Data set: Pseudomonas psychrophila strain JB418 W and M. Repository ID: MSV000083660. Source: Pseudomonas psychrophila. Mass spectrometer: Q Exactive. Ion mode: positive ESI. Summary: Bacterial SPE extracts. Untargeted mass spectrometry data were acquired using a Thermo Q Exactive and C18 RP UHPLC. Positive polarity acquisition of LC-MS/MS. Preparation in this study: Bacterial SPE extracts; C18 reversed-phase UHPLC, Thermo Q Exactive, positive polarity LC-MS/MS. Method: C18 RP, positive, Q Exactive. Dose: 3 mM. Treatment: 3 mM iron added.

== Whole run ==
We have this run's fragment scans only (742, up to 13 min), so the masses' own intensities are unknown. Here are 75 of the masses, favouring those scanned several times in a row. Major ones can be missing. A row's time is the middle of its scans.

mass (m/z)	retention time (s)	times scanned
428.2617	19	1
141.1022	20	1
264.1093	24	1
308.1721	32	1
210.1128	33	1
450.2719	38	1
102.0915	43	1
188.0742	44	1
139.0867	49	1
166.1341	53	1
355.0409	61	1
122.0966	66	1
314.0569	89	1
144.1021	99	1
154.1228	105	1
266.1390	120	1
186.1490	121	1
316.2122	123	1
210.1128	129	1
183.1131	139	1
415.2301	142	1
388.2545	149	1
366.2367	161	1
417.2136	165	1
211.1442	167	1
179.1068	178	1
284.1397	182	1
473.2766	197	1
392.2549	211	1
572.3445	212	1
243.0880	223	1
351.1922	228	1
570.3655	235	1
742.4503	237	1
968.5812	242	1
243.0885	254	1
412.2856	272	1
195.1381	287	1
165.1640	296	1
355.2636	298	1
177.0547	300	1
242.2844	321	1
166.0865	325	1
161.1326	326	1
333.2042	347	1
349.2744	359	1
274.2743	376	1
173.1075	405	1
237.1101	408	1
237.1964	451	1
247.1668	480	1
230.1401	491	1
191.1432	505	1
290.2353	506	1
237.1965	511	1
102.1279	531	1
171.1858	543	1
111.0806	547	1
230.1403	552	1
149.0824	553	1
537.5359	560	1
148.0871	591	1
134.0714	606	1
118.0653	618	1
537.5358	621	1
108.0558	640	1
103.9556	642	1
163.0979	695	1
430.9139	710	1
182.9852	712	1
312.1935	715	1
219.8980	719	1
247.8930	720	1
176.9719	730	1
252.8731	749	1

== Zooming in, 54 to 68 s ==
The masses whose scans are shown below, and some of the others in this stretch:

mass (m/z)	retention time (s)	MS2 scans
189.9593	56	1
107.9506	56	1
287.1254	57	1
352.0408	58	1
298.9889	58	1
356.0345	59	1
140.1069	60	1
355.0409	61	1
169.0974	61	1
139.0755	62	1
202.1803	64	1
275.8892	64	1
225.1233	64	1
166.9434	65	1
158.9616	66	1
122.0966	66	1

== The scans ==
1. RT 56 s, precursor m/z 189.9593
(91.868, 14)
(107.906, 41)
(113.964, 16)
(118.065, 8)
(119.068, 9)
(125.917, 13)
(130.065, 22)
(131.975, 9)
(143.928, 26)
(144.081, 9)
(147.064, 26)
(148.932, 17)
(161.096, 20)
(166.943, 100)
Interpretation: Likely inorganic or metal-containing ion.

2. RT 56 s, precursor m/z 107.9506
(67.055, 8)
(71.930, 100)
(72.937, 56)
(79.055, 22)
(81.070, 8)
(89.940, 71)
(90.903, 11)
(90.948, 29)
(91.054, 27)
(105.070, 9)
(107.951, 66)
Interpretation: Probably not a sample metabolite as such: iron adduct ion, FeH4O3+.

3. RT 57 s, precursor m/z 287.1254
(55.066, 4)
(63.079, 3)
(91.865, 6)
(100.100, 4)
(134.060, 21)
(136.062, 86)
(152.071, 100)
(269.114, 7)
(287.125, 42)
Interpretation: C13H15N6O2+; most likely C13H14N6O2 as [M+H]+. No structure assigned.
Assigned peaks:
- 134.060 C8H8NO+
- 136.062 C5H6N5+
- 152.071 C8H10NO2+
- 269.114 C13H13N6O+ loss of H2O
- 287.125 C13H15N6O2+ precursor
Candidates for C13H14N6O2 [M+H]+, with the chance of each:
- Cc1ncc(CO)c(CNc2ncnc3nc[nH]c23)c1O (in silico): 0.14
- not listed: 0.86

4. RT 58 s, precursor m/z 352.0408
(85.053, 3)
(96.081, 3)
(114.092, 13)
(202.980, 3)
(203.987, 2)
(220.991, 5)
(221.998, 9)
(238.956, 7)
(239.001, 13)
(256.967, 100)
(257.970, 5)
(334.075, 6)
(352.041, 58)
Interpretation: Fragments with one fitting formula: 114.092 C6H12NO+. Ranked ion formulas (unconfirmed): C9H16NNaO10P+ 0.28. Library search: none.

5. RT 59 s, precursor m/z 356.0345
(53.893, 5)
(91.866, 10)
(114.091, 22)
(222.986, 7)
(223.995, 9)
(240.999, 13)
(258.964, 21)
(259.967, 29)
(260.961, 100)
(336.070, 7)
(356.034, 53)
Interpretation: Likely inorganic or metal-containing ion.

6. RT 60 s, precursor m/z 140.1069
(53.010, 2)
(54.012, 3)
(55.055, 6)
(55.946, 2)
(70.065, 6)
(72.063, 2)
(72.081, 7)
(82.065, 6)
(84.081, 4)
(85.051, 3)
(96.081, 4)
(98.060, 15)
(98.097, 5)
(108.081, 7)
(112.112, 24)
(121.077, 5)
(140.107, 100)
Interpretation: Composition C8H14NO+; not identified further.
Assigned peaks:
- 55.055 C4H7+ loss of C4H7NO
- 70.065 C4H8N+ loss of C4H6O
- 72.081 C4H10N+ loss of C4H4O
- 82.065 C5H8N+ loss of C3H6O
- 84.081 C5H10N+ loss of C3H4O
- 96.081 C6H10N+ loss of C2H4O
- 98.060 C5H8NO+ loss of C3H6
- 98.097 C6H12N+ loss of C2H2O
- 108.081 C7H10N+ loss of CH4O
- 112.112 C7H14N+ loss of CO
- 140.107 C8H14NO+ precursor

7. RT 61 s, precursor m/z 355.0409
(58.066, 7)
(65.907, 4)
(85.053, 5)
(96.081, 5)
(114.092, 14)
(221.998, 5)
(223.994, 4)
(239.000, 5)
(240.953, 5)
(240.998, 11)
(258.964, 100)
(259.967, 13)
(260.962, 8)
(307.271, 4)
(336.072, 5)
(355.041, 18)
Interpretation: Fragments with one fitting formula: 114.092 C6H12NO+, 58.066 C3H8N+. Ranked ion formulas (unconfirmed): C10H13N4NaO7P+ 0.35. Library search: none.

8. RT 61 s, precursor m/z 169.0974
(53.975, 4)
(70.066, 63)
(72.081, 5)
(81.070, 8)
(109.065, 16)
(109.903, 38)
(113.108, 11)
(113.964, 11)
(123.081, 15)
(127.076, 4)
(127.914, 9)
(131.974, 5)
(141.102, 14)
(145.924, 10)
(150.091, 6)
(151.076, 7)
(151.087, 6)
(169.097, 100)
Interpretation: Tentatively Cyclo(-Ala-Pro), CC1N=C(O)C2CCCN2C1=O or a related isomer (C8H12N2O2, [M+H]+). Class: Carboxylic acids and derivatives.
Assigned peaks:
- 70.066 C4H8N+ loss of C4H5NO2
- 72.081 C4H10N+ loss of C4H3NO2
- 81.070 C6H9+ loss of C2H4N2O2
- 109.065 C7H9O+ loss of CH4N2O
- 113.108 C6H13N2+ loss of C2O2
- 127.076 C7H11O2+ loss of CH2N2
- 141.102 C7H13N2O+ loss of CO
- 151.087 C8H11N2O+ loss of H2O
- 169.097 C8H13N2O2+ precursor
Candidates for C8H12N2O2 [M+H]+, with the chance of each:
- Cyclo(-Ala-Pro), CC1N=C(O)C2CCCN2C1=O: 0.43
- not listed: 0.57

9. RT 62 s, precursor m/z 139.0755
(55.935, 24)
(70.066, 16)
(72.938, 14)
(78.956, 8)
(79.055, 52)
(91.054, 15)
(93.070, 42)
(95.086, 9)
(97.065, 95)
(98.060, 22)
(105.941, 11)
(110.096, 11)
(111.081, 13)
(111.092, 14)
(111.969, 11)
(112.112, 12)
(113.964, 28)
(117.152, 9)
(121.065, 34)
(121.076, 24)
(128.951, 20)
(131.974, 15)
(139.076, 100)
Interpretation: Neutral losses: H2O to 121.065, C2H2O to 97.065, CH2O2 to 93.070, C2H4O2 to 79.055. Fragments with one fitting formula: 121.065 C8H9O+, 111.081 C7H11O+, 98.060 C5H8NO+, 97.065 C6H9O+, 95.086 C7H11+, 93.070 C7H9+, 91.054 C7H7+, 79.055 C6H7+, 70.066 C4H8N+. Commonly read as 91.054 (benzyl or tropylium), 70.066 (proline immonium), though other structures fit. No confident formula. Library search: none.

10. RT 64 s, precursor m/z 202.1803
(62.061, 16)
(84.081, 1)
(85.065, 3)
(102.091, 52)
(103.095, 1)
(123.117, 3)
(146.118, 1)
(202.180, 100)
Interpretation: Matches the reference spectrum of 4-Hydroxy-1-(2-hydroxyethyl)-2,2,6,6-tetramethylpiperidine. Formula C11H23NO2, ion [M+H]+, structure CC1(C)CC(O)CC(C)(C)N1CCO.
Assigned peaks:
- 62.061 C2H8NO+
- 84.081 C5H10N+ tetrahydropyridinium (piperidine type)
- 85.065 C5H9O+
- 102.091 C5H12NO+
- 123.117 C9H15+
- 146.118 C7H16NO2+ loss of C4H8
- 202.180 C11H24NO2+ precursor

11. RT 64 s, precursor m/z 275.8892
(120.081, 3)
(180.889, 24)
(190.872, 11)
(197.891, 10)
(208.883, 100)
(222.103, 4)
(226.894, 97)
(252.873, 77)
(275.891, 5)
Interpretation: Likely inorganic or metal-containing ion.

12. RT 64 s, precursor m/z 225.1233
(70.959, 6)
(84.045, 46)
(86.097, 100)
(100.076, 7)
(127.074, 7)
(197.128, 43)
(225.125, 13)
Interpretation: Composition C11H17N2O3+; not identified further. Class: Carboxylic acids and derivatives.
Assigned peaks:
- 84.045 C4H6NO+
- 86.097 C5H12N+
- 100.076 C5H10NO+
- 197.128 C10H17N2O2+ loss of CO
- 225.125 C11H17N2O3+ precursor
Candidates, with the chance of each:
- Pyroglutamylleucine, CC(C)CC(NC(=O)C1CCC(=O)N1)C(=O)O as [M+H-H2O]+: 0.14
- CC(C)CC1NC(=O)C(CCC(=O)O)NC1=O as [M+H-H2O]+: 0.13
- CC(C)CC1NC(=O)C2CC(=O)CN2C1=O as [M+H]+ (in silico): 0.03
- not listed: 0.70

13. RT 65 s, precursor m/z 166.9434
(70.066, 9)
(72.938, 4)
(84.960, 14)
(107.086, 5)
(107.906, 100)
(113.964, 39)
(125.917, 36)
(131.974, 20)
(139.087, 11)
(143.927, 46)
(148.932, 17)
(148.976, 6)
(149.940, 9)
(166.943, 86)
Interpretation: Likely inorganic or metal-containing ion.

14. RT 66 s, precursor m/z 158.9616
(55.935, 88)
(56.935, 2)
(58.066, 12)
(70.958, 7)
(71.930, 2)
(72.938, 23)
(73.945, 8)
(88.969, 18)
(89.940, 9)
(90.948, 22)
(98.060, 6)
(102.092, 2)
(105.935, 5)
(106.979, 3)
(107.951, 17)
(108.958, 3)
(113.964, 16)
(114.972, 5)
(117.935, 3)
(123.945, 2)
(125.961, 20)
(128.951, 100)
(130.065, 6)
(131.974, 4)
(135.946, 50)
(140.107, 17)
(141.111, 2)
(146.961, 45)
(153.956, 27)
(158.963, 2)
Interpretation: Likely salt cluster ion.

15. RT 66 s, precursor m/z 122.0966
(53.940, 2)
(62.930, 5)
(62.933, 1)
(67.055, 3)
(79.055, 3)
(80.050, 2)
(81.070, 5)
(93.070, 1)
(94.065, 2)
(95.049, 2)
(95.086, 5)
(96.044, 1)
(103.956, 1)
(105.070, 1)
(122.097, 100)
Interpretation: Composition C8H12N+; not identified further.
Assigned peaks:
- 67.055 C5H7+ loss of C3H5N
- 79.055 C6H7+ loss of C2H5N
- 80.050 C5H6N+ loss of C3H6
- 81.070 C6H9+ loss of C2H3N
- 93.070 C7H9+ loss of CH3N
- 94.065 C6H8N+ loss of C2H4
- 95.086 C7H11+ loss of HCN
- 105.070 C8H9+ loss of NH3
- 122.097 C8H12N+ precursor

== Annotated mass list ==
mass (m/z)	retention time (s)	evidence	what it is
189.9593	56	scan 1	probably an inorganic or metal-containing ion
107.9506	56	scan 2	probably an iron adduct ion
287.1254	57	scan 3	probably C13H14N6O2 [M+H]+
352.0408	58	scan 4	unknown
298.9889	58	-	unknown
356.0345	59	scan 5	probably an inorganic or metal-containing ion
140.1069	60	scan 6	C8H14NO+
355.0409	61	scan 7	unknown
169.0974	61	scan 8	tentatively Cyclo(-Ala-Pro) or an isomer, C8H12N2O2 [M+H]+
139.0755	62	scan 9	unknown
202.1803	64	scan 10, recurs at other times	putatively 4-Hydroxy-1-(2-hydroxyethyl)-2,2,6,6-tetramethylpiperidine, C11H23NO2 [M+H]+, usually a lab contaminant (perhaps background, or a peak's tail)
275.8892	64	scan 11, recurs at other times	probably an inorganic or metal-containing ion (perhaps background, or a peak's tail)
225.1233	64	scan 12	C11H17N2O3+
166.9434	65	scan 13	probably an inorganic or metal-containing ion
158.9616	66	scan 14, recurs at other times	probably a salt cluster ion (perhaps background, or a peak's tail)
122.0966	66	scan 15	C8H12N+